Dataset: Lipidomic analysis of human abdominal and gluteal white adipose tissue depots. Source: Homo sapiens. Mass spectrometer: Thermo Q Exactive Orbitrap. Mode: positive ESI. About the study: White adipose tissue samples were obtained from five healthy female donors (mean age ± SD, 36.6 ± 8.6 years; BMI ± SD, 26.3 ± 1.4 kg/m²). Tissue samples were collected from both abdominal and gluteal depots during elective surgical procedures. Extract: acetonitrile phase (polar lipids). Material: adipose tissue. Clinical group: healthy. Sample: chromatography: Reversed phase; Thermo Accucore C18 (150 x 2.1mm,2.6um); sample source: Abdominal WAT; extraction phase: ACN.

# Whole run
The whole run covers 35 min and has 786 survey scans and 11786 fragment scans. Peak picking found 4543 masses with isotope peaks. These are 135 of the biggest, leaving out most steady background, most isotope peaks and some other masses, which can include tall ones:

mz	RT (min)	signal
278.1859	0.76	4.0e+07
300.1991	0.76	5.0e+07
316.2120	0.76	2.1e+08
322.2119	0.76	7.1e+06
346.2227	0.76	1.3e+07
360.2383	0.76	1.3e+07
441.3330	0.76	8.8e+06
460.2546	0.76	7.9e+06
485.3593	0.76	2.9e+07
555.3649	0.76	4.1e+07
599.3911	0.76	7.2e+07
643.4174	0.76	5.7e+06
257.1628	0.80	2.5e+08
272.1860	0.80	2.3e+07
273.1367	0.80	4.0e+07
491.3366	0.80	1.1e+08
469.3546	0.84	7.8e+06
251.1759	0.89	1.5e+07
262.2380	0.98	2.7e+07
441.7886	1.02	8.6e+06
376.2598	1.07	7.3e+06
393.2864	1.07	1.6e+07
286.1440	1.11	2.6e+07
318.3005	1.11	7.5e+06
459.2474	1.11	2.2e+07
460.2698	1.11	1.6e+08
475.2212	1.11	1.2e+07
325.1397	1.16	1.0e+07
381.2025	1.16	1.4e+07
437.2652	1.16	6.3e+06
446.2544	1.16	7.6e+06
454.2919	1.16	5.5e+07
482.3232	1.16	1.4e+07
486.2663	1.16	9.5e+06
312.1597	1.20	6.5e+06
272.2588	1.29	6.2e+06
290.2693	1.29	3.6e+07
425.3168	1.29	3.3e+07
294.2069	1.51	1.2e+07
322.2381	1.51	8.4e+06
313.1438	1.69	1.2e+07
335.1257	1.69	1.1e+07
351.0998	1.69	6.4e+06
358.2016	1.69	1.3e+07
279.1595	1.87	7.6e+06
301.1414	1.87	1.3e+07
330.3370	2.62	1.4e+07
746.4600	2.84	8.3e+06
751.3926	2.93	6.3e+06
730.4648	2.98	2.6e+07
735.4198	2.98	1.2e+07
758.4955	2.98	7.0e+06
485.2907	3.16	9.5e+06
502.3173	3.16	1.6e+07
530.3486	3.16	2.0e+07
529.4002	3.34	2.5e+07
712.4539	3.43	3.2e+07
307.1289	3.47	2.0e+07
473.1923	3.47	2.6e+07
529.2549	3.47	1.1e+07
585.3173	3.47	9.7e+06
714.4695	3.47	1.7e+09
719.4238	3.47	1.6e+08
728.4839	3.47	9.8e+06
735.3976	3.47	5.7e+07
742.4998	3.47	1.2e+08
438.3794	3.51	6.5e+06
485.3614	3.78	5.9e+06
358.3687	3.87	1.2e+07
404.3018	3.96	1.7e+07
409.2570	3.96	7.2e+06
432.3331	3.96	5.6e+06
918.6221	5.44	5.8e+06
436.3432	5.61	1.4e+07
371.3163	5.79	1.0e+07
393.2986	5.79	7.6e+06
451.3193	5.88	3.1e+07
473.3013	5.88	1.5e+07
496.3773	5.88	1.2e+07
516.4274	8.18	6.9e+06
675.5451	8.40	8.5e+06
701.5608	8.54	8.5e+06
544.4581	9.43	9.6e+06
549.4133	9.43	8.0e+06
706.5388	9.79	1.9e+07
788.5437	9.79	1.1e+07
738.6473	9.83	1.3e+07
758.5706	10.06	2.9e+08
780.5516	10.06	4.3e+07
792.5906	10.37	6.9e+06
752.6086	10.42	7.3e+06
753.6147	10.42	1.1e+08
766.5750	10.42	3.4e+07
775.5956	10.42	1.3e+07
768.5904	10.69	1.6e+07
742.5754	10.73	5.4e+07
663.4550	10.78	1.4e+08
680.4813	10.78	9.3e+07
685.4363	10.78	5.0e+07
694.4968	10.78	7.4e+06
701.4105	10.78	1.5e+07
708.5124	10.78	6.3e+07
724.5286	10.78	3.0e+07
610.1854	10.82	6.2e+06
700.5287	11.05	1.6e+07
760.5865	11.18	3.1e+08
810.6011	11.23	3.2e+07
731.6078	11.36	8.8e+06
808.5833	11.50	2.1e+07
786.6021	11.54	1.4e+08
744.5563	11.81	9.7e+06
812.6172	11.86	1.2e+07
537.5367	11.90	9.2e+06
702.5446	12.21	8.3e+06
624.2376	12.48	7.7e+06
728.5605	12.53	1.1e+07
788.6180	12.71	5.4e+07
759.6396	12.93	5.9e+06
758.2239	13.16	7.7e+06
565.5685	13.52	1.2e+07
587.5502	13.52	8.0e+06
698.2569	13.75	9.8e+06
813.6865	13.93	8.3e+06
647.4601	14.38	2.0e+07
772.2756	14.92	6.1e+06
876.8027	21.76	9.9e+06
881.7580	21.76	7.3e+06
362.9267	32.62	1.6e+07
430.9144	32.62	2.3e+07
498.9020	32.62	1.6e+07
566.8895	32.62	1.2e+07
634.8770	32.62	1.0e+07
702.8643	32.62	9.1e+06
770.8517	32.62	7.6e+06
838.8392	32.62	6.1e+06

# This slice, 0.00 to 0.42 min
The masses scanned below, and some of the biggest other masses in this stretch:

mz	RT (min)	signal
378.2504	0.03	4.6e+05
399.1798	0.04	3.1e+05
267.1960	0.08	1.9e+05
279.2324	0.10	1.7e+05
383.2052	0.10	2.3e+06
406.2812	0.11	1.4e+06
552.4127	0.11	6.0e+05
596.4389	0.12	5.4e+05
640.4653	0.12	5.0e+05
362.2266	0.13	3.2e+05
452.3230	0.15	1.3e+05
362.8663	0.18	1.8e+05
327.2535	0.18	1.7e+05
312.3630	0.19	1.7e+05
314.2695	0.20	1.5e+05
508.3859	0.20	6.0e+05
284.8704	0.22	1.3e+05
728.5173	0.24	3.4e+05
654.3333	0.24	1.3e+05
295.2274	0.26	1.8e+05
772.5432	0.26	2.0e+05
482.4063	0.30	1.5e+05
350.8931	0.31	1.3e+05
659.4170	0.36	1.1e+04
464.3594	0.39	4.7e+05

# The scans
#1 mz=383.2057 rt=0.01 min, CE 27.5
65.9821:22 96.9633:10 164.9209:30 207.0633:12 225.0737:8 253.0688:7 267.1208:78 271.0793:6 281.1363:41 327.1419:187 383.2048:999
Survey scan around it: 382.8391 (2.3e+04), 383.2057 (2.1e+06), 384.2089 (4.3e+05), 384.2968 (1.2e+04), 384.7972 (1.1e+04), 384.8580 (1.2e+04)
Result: [M+Na]+ of C18H32O7, probably Tributyl citrate, CCCCOC(=O)CC(O)(CC(=O)OCCCC)C(=O)OCCCC. Likely class: Carboxylic acids and derivatives.
Chance of each structure for C18H32O7 [M+Na]+: 88% Tributyl citrate, CCCCOC(=O)CC(O)(CC(=O)OCCCC)C(=O)OCCCC | 6% tris(2-methylpropyl) 2-hydroxypropane-1,2,3-tricarboxylate, CC(C)COC(=O)CC(O)(CC(=O)OCC(C)C)C(=O)OCC(C)C | 6% not listed
Peak formulas, by exact mass: 383.2048 C18H32NaO7+ (precursor) | 327.1419 C14H24NaO7+ loss of C4H8 | 281.1363 C13H22NaO5+ | 267.1208 C12H20NaO5+ | 225.0737 C9H14NaO5+ | 207.0633 C9H12NaO4+

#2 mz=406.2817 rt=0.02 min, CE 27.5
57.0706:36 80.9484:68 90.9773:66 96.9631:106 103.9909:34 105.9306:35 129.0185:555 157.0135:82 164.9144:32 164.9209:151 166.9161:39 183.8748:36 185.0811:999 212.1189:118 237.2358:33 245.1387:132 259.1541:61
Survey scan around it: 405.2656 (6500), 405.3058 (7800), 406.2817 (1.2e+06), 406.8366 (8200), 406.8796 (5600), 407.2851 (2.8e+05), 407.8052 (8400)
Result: Tentatively CCCCCCOC(=O)C(O)(CC(=O)OCCCC)CC(=O)OCCCC or a related isomer (C20H36O7, [M+NH4]+). Likely class: Carboxylic acids and derivatives.
Chance of each structure for C20H36O7 [M+NH4]+: 41% CCCCCCOC(=O)C(O)(CC(=O)OCCCC)CC(=O)OCCCC | 7% CCCCCCOC(=O)CC(O)(CC(=O)OCCCC)C(=O)OCCCC (in silico) | 52% not listed
Peak formulas, by exact mass: 259.1541 C13H23O5+ | 245.1387 C12H21O5+ | 185.0811 C9H13O4+ | 157.0135 C6H5O5+ | 129.0185 C5H5O4+

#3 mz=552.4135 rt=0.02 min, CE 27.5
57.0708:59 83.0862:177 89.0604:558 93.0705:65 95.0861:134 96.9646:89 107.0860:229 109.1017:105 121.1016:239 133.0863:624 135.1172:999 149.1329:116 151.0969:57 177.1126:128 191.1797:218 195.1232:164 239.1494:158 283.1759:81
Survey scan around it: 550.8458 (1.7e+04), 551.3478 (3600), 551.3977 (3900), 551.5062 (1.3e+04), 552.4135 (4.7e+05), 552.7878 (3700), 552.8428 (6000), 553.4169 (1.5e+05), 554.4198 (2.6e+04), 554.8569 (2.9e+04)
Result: Best ion formula, uncertain: C28H58NO9+.
Peak formulas, by exact mass: 283.1759 C12H27O7+ | 239.1494 C10H23O6+ | 195.1232 C8H19O5+ | 191.1797 C14H23+ | 177.1126 C8H17O4+ | 151.0969 C6H15O4+ | 149.1329 C11H17+ | 135.1172 C10H15+ | 133.0863 C6H13O3+ | 121.1016 C9H13+ | 109.1017 C8H13+ | 107.0860 C8H11+ | 95.0861 C7H11+ | 93.0705 C7H9+ | 89.0604 C4H9O2+ | 83.0862 C6H11+ | 57.0708 C4H9+

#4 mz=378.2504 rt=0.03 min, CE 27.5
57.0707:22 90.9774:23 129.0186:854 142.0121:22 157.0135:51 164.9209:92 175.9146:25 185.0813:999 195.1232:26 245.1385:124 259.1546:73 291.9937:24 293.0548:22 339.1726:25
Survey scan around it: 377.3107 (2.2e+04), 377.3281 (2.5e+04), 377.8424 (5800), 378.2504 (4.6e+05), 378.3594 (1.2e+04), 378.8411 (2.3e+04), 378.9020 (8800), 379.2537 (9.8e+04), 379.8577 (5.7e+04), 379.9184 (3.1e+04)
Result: [M+NH4]+ of C18H32O7, probably Tributyl citrate, CCCCOC(=O)CC(O)(CC(=O)OCCCC)C(=O)OCCCC. Likely class: Carboxylic acids and derivatives.
Chance of each structure for C18H32O7 [M+NH4]+: 72% Tributyl citrate, CCCCOC(=O)CC(O)(CC(=O)OCCCC)C(=O)OCCCC | 5% tris(2-methylpropyl) 2-hydroxypropane-1,2,3-tricarboxylate, CC(C)COC(=O)CC(O)(CC(=O)OCC(C)C)C(=O)OCC(C)C | 3% dibutyl 2-(1-butylperoxyethenyl)-2-hydroxybutanedioate, C=C(OOCCCC)C(O)(CC(=O)OCCCC)C(=O)OCCCC | 20% not listed
Peak formulas, by exact mass: 259.1546 C13H23O5+ | 245.1385 C12H21O5+ (piece *C(O)(CC(=O)OCCCC)C(=O)OCCCC) | 185.0813 C9H13O4+ | 157.0135 C6H5O5+ | 129.0186 C5H5O4+

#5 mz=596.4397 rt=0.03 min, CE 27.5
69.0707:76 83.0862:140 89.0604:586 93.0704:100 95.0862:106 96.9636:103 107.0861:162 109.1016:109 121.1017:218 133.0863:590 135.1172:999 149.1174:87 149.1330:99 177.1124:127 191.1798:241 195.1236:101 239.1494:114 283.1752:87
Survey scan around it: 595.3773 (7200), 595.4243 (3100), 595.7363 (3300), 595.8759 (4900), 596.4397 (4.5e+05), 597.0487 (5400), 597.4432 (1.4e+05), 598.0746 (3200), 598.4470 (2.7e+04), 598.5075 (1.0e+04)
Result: Best ion formula, uncertain: C30H62NO10+.
Peak formulas, by exact mass: 283.1752 C12H27O7+ | 239.1494 C10H23O6+ | 195.1236 C8H19O5+ | 191.1798 C14H23+ | 177.1124 C8H17O4+ | 149.1330 C11H17+ | 149.1174 C7H17O3+ | 135.1172 C10H15+ | 133.0863 C6H13O3+ | 121.1017 C9H13+ | 109.1016 C8H13+ | 107.0861 C8H11+ | 95.0862 C7H11+ | 93.0704 C7H9+ | 89.0604 C4H9O2+ | 83.0862 C6H11+ | 69.0707 C5H9+

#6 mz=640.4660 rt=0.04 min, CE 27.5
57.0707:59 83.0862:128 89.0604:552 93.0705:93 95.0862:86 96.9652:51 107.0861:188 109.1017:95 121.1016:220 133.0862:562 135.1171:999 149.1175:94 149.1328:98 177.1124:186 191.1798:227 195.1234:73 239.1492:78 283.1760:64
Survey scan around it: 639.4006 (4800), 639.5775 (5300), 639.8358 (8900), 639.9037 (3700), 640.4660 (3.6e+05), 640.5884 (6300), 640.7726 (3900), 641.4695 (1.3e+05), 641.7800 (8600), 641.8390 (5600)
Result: Best ion formula, uncertain: C32H66NO11+. The call may need more than this one scan.
Peak formulas, by exact mass: 283.1760 C12H27O7+ | 239.1492 C10H23O6+ | 195.1234 C8H19O5+ | 191.1798 C14H23+ | 177.1124 C8H17O4+ | 149.1328 C11H17+ | 149.1175 C7H17O3+ | 135.1171 C10H15+ | 133.0862 C6H13O3+ | 121.1016 C9H13+ | 109.1017 C8H13+ | 107.0861 C8H11+ | 95.0862 C7H11+ | 93.0705 C7H9+ | 89.0604 C4H9O2+ | 83.0862 C6H11+ | 57.0707 C4H9+

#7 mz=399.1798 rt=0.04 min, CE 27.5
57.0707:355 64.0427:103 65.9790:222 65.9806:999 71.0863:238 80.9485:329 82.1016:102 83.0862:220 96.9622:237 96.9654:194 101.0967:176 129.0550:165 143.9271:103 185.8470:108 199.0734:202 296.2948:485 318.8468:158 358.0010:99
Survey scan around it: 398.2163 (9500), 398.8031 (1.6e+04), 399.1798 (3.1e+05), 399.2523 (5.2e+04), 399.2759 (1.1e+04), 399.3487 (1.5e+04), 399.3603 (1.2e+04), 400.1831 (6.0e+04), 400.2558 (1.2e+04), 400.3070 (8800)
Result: Best ion formula, uncertain: C18H32KO7+. This ion alone may not settle the call. Some main peaks are unassigned, so the spectrum may be mixed.

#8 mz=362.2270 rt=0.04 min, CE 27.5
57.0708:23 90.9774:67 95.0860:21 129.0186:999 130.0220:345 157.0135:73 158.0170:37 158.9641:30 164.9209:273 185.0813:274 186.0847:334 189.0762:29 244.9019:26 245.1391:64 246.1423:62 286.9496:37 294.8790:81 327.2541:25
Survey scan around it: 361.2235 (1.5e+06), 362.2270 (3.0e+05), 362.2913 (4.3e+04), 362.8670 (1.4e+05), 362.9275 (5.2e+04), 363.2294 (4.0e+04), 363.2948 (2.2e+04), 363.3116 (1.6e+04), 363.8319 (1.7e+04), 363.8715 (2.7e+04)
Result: [M+H]+ of C18H32O7, probably Tributyl citrate, CCCCOC(=O)CC(O)(CC(=O)OCCCC)C(=O)OCCCC. Likely class: Carboxylic acids and derivatives. What was isolated is the M+1 isotope of that ion.

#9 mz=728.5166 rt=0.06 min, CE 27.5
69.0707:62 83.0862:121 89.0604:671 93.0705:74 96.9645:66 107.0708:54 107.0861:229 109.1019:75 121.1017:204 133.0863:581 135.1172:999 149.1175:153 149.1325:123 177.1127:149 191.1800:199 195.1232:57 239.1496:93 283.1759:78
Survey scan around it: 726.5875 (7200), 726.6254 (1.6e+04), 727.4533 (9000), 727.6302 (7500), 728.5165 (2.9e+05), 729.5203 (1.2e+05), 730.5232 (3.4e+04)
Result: Best ion formula, uncertain: C36H74NO13+. The call may need more than this one scan.
Chance of each structure for C36H70O13 [M+NH4]+: 12% CCCCCCCCCC(=O)OCCOCCOCCOCCOCCOCCOCCOCCOCCOCCOC(=O)CCCCC | 8% CCCCC(CC)C(=O)OCCOCCOCCOCCOCCOCCOCCOCCOCCOCCOC(=O)C(CC)CCCC | 4% CCCCCCCC(=O)OCCOCCOCCOCCOCCOCCOCCOCCOCCOCCOC(=O)C(CC)CCCC | 76% not listed
Peak formulas, by exact mass: 283.1759 C12H27O7+ | 239.1496 C10H23O6+ | 195.1232 C8H19O5+ | 191.1800 C14H23+ | 177.1127 C8H17O4+ | 149.1325 C11H17+ | 149.1175 C7H17O3+ | 135.1172 C10H15+ | 133.0863 C6H13O3+ | 121.1017 C9H13+ | 109.1019 C8H13+ | 107.0861 C8H11+ | 107.0708 C4H11O3+ | 93.0705 C7H9+ | 89.0604 C4H9O2+ | 83.0862 C6H11+ | 69.0707 C5H9+

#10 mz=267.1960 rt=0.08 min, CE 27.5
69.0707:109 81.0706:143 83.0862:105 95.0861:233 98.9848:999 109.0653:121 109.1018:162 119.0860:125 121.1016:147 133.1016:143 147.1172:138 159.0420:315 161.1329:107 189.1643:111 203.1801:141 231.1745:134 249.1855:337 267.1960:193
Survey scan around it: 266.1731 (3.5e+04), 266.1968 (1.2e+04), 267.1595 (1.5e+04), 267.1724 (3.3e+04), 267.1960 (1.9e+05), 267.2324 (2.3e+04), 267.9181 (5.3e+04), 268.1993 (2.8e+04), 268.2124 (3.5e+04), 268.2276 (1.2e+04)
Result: The ion is C16H27O3+.
Peak formulas, by exact mass: 267.1960 C16H27O3+ (precursor) | 249.1855 C16H25O2+ loss of H2O | 231.1745 C16H23O+ loss of 2 H2O | 203.1801 C15H23+ loss of CH2O2 + H2O | 189.1643 C14H21+ loss of C2H6O3 | 161.1329 C12H17+ | 147.1172 C11H15+ | 133.1016 C10H13+ | 121.1016 C9H13+ | 119.0860 C9H11+ | 109.1018 C8H13+ | 109.0653 C7H9O+ | 95.0861 C7H11+ | 83.0862 C6H11+ | 81.0706 C6H9+ | 69.0707 C5H9+

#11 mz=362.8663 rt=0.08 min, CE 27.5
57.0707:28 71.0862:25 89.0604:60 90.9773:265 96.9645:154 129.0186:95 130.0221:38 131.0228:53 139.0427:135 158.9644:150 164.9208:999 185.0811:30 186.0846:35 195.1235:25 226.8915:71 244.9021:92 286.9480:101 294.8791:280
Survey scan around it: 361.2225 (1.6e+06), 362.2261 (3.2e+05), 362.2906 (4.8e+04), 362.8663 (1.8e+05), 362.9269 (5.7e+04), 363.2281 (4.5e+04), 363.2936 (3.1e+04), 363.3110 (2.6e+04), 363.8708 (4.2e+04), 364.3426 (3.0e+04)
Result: Reads as inorganic or metal-containing ion. The spectrum may be mixed.

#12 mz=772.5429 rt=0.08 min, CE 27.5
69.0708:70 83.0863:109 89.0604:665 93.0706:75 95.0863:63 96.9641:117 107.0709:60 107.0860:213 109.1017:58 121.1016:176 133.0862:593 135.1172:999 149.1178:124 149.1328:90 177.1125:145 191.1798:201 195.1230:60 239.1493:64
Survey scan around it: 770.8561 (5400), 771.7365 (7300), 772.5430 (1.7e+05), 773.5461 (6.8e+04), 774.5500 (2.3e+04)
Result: Best ion formula, uncertain: C38H78NO14+. The call may need more than this one scan.
Peak formulas, by exact mass: 239.1493 C10H23O6+ | 195.1230 C8H19O5+ | 191.1798 C14H23+ | 177.1125 C8H17O4+ | 149.1328 C11H17+ | 149.1178 C7H17O3+ | 135.1172 C10H15+ | 133.0862 C6H13O3+ | 121.1016 C9H13+ | 109.1017 C8H13+ | 107.0860 C8H11+ | 107.0709 C4H11O3+ | 95.0863 C7H11+ | 93.0706 C7H9+ | 89.0604 C4H9O2+ | 83.0863 C6H11+ | 69.0708 C5H9+

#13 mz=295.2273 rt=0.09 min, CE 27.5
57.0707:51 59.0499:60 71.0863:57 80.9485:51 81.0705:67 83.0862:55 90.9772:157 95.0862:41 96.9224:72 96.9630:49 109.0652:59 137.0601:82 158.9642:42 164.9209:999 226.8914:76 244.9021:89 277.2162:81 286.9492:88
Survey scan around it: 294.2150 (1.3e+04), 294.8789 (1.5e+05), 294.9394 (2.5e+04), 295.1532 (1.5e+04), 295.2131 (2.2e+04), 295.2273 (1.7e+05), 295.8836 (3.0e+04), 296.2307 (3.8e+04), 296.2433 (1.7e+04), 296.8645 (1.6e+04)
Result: Ion C18H31O3+, likely [M+H]+ of C18H30O3; structure open. Some main peaks are unassigned, so the spectrum may be mixed. The spectrum may be mixed.

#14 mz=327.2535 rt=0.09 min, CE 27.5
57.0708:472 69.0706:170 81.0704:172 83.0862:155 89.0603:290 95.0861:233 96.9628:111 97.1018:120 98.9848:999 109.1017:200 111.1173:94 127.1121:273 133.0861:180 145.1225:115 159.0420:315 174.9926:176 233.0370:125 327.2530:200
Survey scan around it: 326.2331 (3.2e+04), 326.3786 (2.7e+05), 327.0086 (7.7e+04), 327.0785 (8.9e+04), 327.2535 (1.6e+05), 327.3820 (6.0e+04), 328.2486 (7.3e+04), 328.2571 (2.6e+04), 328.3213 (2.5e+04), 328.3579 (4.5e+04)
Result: Best ion formula, uncertain: C19H35O4+. This scan alone may not settle the call. The spectrum may be mixed.
Peak formulas, by exact mass: 327.2530 C19H35O4+ (precursor) | 145.1225 C8H17O2+ | 127.1121 C8H15O+ | 111.1173 C8H15+ | 109.1017 C8H13+ | 97.1018 C7H13+ | 95.0861 C7H11+ | 83.0862 C6H11+ | 81.0704 C6H9+ | 69.0706 C5H9+ | 57.0708 C4H9+

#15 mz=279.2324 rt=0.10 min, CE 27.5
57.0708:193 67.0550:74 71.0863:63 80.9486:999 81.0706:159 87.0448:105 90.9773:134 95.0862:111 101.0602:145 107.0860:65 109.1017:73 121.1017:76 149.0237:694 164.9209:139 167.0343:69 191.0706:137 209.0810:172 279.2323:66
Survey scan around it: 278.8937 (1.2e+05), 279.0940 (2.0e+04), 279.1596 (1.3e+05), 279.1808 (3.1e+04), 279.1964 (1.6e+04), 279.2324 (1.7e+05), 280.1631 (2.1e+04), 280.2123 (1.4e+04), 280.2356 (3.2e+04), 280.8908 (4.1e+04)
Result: Best ion formula, uncertain: C18H31O2+. This scan alone may not settle the call. Some main peaks are unassigned, so the spectrum may be mixed. The spectrum may be mixed.

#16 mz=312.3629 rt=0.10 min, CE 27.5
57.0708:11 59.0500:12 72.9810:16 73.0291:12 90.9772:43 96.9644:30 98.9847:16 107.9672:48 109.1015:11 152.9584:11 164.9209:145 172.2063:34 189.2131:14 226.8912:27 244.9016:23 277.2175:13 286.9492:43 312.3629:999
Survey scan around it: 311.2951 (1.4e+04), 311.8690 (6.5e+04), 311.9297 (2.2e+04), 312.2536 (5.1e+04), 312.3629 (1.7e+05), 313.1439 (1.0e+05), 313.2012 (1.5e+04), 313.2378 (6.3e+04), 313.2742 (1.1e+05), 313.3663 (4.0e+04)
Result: By mass alone: 172.2063 C11H26N+, 109.1015 C8H13+, 73.0291 C3H5O2+. The spectrum may be mixed.

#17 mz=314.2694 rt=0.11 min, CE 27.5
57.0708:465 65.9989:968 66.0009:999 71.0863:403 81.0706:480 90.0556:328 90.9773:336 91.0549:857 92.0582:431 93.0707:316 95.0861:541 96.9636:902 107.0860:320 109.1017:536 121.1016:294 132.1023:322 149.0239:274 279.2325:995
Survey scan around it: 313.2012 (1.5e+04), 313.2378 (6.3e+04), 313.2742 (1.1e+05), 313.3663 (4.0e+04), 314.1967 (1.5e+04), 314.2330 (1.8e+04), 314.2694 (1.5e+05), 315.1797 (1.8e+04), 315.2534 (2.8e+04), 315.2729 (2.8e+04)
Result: The ion is C18H36NO3+.
Peak formulas, by exact mass: 279.2325 C18H31O2+ loss of H2O + NH3 | 132.1023 C6H14NO2+ | 121.1016 C9H13+ | 109.1017 C8H13+ | 107.0860 C8H11+ | 95.0861 C7H11+ | 93.0707 C7H9+ | 91.0549 C7H7+ | 90.0556 C3H8NO2+ | 81.0706 C6H9+ | 71.0863 C5H11+ | 57.0708 C4H9+

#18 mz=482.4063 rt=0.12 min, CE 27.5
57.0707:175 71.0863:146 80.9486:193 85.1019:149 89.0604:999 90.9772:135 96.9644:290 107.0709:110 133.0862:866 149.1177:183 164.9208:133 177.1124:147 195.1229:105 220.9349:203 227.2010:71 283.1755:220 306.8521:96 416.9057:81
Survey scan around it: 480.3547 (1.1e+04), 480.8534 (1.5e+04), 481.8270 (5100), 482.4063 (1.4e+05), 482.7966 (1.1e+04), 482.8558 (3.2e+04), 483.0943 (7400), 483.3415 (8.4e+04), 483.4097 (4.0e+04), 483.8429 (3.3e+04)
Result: Ion C25H56NO7+, likely [M+NH4]+ of C25H52O7; structure open.
Chance of each structure for C25H52O7 [M+NH4]+: 23% CCCCCCCCCCCCCOCCOCCOCCOCCOCCOCCO | 6% CCCCCCCCCCCC(C)OCCOCCOCCOCCOCCOCCO (in silico) | 71% not listed
Peak formulas, by exact mass: 283.1755 C12H27O7+ | 227.2010 C14H27O2+ | 195.1229 C8H19O5+ | 149.1177 C7H17O3+ | 107.0709 C4H11O3+ | 85.1019 C6H13+ | 71.0863 C5H11+ | 57.0707 C4H9+

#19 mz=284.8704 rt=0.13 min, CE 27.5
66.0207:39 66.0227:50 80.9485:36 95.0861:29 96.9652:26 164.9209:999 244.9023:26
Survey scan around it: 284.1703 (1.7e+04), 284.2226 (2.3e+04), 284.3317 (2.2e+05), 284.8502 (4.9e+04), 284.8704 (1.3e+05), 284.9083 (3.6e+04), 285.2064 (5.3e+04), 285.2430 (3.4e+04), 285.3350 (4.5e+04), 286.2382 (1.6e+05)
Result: Reads as inorganic or metal-containing ion. The spectrum may be mixed.

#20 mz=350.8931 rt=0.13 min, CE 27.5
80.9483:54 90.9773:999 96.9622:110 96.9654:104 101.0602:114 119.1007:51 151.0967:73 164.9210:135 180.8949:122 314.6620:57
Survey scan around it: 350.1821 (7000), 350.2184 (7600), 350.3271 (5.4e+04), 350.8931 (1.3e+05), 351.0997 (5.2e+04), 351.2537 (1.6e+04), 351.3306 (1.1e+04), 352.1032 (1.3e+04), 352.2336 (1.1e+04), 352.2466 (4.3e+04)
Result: Reads as inorganic or metal-containing ion.

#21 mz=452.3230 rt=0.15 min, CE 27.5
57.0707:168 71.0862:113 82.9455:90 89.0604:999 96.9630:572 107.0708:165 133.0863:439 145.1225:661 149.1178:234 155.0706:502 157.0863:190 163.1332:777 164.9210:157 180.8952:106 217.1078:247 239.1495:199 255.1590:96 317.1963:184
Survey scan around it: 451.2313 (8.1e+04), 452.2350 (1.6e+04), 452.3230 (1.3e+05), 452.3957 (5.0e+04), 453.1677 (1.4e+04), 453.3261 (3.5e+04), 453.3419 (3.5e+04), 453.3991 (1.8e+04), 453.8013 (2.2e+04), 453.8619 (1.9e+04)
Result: Tentatively Bis[2-(2-butoxyethoxy)ethyl] hexandioate, CCCCOCCOCCOC(=O)CCCCC(=O)OCCOCCOCCCC (C22H42O8, [M+NH4]+).
Chance of each structure for C22H42O8 [M+NH4]+: 69% Bis[2-(2-butoxyethoxy)ethyl] hexandioate, CCCCOCCOCCOC(=O)CCCCC(=O)OCCOCCOCCCC | 31% not listed
Peak formulas, by exact mass: 239.1495 C10H23O6+ | 217.1078 C10H17O5+ | 163.1332 C8H19O3+ | 157.0863 C8H13O3+ | 155.0706 C8H11O3+ | 149.1178 C7H17O3+ | 145.1225 C8H17O2+ | 133.0863 C6H13O3+ | 107.0708 C4H11O3+ | 89.0604 C4H9O2+ | 71.0862 C5H11+ | 57.0707 C4H9+

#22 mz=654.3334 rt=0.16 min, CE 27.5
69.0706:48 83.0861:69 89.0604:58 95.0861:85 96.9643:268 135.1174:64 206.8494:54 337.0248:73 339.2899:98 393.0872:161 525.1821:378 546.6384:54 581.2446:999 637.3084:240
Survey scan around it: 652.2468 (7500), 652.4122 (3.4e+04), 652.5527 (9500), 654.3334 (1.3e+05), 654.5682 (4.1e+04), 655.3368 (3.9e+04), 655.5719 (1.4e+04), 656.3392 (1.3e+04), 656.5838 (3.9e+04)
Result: Best ion formula, uncertain: C33H54NO8P2+. The call may need more than this one scan.
Chance of each structure for C33H50O8P2 [M+NH4]+: 34% CC(C)(C)c1ccc(OP2(=O)OCC3(CO2)COP(=O)(Oc2ccc(C(C)(C)C)cc2C(C)(C)C)OC3)c(C(C)(C)C)c1 | 66% not listed
Peak formulas, by exact mass: 637.3084 C33H51O8P2+ loss of NH3 | 581.2446 C29H43O8P2+ loss of C4H11N | 525.1821 C25H35O8P2+ | 393.0872 C15H23O8P2+ | 339.2899 C21H39O3+ | 337.0248 C11H15O8P2+ | 135.1174 C10H15+ | 95.0861 C7H11+ | 83.0861 C6H11+ | 69.0706 C5H9+

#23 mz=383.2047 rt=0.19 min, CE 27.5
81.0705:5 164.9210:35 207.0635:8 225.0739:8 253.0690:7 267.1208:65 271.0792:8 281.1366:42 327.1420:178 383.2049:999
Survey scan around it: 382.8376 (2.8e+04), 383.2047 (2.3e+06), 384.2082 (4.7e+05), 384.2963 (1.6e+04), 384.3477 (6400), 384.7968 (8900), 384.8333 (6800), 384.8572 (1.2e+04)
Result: [M+Na]+ of C18H32O7, probably Tributyl citrate, CCCCOC(=O)CC(O)(CC(=O)OCCCC)C(=O)OCCCC. Likely class: Carboxylic acids and derivatives.
Chance of each structure for C18H32O7 [M+Na]+: 88% Tributyl citrate, CCCCOC(=O)CC(O)(CC(=O)OCCCC)C(=O)OCCCC | 6% tris(2-methylpropyl) 2-hydroxypropane-1,2,3-tricarboxylate, CC(C)COC(=O)CC(O)(CC(=O)OCC(C)C)C(=O)OCC(C)C | 6% not listed
Peak formulas, by exact mass: 383.2049 C18H32NaO7+ (precursor) | 327.1420 C14H24NaO7+ loss of C4H8 | 281.1366 C13H22NaO5+ | 271.0792 C10H16NaO7+ | 267.1208 C12H20NaO5+ | 225.0739 C9H14NaO5+ | 207.0635 C9H12NaO4+

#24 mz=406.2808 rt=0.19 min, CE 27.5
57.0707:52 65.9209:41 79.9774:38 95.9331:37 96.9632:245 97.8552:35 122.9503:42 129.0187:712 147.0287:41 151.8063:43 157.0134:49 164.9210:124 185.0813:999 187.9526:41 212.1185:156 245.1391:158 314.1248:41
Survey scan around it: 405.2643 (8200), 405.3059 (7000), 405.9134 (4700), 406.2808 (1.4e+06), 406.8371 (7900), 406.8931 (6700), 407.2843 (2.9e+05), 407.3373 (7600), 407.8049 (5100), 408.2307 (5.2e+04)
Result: Tentatively CCCCCCOC(=O)C(O)(CC(=O)OCCCC)CC(=O)OCCCC or a related isomer (C20H36O7, [M+NH4]+). Likely class: Carboxylic acids and derivatives.
Chance of each structure for C20H36O7 [M+NH4]+: 41% CCCCCCOC(=O)C(O)(CC(=O)OCCCC)CC(=O)OCCCC | 7% CCCCCCOC(=O)CC(O)(CC(=O)OCCCC)C(=O)OCCCC (in silico) | 52% not listed
Peak formulas, by exact mass: 245.1391 C12H21O5+ | 185.0813 C9H13O4+ | 157.0134 C6H5O5+ | 147.0287 C5H7O5+ | 129.0187 C5H5O4+ | 57.0707 C4H9+

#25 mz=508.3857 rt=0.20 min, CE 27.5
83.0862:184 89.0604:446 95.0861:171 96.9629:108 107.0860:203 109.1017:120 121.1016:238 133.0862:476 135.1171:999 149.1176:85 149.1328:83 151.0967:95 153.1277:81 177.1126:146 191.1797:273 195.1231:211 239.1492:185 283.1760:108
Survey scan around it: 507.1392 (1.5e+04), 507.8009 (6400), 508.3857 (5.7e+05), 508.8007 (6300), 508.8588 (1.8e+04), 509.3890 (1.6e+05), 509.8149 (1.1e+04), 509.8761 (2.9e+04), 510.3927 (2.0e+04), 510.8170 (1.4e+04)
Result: Ion C26H54NO8+, likely [M+NH4]+ of C26H50O8; structure open.
Peak formulas, by exact mass: 283.1760 C12H27O7+ | 239.1492 C10H23O6+ | 195.1231 C8H19O5+ | 191.1797 C14H23+ | 177.1126 C8H17O4+ | 153.1277 C10H17O+ | 151.0967 C6H15O4+ | 149.1328 C11H17+ | 149.1176 C7H17O3+ | 135.1171 C10H15+ | 133.0862 C6H13O3+ | 121.1016 C9H13+ | 109.1017 C8H13+ | 107.0860 C8H11+ | 95.0861 C7H11+ | 89.0604 C4H9O2+ | 83.0862 C6H11+

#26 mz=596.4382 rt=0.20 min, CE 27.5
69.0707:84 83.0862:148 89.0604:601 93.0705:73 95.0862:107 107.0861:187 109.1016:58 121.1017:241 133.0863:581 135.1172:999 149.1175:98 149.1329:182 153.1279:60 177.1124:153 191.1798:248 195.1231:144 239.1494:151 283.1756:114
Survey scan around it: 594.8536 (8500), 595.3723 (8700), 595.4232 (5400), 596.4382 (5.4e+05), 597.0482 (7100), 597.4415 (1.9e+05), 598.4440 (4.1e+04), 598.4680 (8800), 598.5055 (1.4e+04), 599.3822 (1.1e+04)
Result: Best ion formula, uncertain: C30H62NO10+.
Peak formulas, by exact mass: 283.1756 C12H27O7+ | 239.1494 C10H23O6+ | 195.1231 C8H19O5+ | 191.1798 C14H23+ | 177.1124 C8H17O4+ | 153.1279 C10H17O+ | 149.1329 C11H17+ | 149.1175 C7H17O3+ | 135.1172 C10H15+ | 133.0863 C6H13O3+ | 121.1017 C9H13+ | 109.1016 C8H13+ | 107.0861 C8H11+ | 95.0862 C7H11+ | 93.0705 C7H9+ | 89.0604 C4H9O2+ | 83.0862 C6H11+ | 69.0707 C5H9+

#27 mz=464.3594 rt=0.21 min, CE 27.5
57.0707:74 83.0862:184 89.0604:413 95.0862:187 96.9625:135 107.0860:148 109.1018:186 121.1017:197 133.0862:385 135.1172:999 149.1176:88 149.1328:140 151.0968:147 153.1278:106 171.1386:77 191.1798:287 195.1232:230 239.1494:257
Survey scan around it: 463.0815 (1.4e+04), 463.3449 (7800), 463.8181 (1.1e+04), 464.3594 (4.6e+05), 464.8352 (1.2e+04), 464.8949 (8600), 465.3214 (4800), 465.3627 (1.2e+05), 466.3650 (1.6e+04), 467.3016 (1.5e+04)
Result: Best ion formula, uncertain: C24H50NO7+. The call may need more than this one scan.
Chance of each structure for C24H46O7 [M+NH4]+: 48% Tetraethylene glycol di(2-ethylhexanoate), CCCCC(CC)C(=O)OCCOCCOCCOCCOC(=O)C(CC)CCCC | 3% 2-[2-[2-(2-octanoyloxyethoxy)ethoxy]ethoxy]ethyl octanoate, CCCCCCCC(=O)OCCOCCOCCOCCOC(=O)CCCCCCC | 49% not listed
Peak formulas, by exact mass: 239.1494 C10H23O6+ | 195.1232 C8H19O5+ | 191.1798 C14H23+ | 171.1386 C10H19O2+ | 153.1278 C10H17O+ | 151.0968 C6H15O4+ | 149.1328 C11H17+ | 149.1176 C7H17O3+ | 135.1172 C10H15+ | 121.1017 C9H13+ | 109.1018 C8H13+ | 107.0860 C8H11+ | 95.0862 C7H11+ | 83.0862 C6H11+ | 57.0707 C4H9+

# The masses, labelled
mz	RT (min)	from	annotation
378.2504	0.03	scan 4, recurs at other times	likely Tributyl citrate, C18H32O7 [M+NH4]+, usually a lab contaminant (perhaps background, or a peak's tail)
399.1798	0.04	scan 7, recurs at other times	tentatively C18H32KO7+ (the spectrum may be mixed) (perhaps background, or a peak's tail)
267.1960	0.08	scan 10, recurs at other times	C16H27O3+ (perhaps background, or a peak's tail)
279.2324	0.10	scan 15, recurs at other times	tentatively C18H31O2+ (the spectrum may be mixed) (perhaps background, or a peak's tail)
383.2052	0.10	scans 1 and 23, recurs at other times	likely Tributyl citrate, C18H32O7 [M+Na]+, usually a lab contaminant (perhaps background, or a peak's tail)
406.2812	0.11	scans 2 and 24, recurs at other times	tentatively CCCCCCOC(=O)C(O)(CC(=O)OCCCC)CC(=O)OCCCC or an isomer, C20H36O7 [M+NH4]+, usually a lab contaminant (perhaps background, or a peak's tail)
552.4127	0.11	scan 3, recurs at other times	tentatively C28H58NO9+ (perhaps background, or a peak's tail)
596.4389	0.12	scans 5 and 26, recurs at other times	tentatively C30H62NO10+ (perhaps background, or a peak's tail)
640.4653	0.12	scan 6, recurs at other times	tentatively C32H66NO11+ (perhaps background, or a peak's tail)
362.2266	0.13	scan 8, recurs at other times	perhaps an isotope peak of C18H33O7+ (perhaps background, or a peak's tail)
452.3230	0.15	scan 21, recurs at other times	tentatively Bis[2-(2-butoxyethoxy)ethyl] hexandioate, C22H42O8 [M+NH4]+, usually a lab contaminant (perhaps background, or a peak's tail)
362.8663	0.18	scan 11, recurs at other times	probably an inorganic or metal-containing ion (perhaps background, or a peak's tail)
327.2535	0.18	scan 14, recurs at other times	tentatively C19H35O4+ (the spectrum may be mixed) (perhaps background, or a peak's tail)
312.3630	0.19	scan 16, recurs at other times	not assigned (perhaps background, or a peak's tail)
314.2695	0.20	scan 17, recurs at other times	C18H36NO3+ (perhaps background, or a peak's tail)
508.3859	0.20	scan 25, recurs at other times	probably C26H50O8 [M+NH4]+ (perhaps background, or a peak's tail)
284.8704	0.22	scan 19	probably an inorganic or metal-containing ion
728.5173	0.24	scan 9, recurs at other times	tentatively C36H74NO13+ (perhaps background, or a peak's tail)
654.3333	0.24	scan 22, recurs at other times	tentatively C33H54NO8P2+ (perhaps background, or a peak's tail)
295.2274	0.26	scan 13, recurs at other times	probably C18H30O3 [M+H]+ (the spectrum may be mixed) (perhaps background, or a peak's tail)
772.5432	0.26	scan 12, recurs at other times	tentatively C38H78NO14+ (perhaps background, or a peak's tail)
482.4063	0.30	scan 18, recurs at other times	probably C25H52O7 [M+NH4]+ (perhaps background, or a peak's tail)
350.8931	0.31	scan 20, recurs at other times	probably an inorganic or metal-containing ion (perhaps background, or a peak's tail)
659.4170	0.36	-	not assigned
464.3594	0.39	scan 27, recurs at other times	tentatively C24H50NO7+ (perhaps background, or a peak's tail)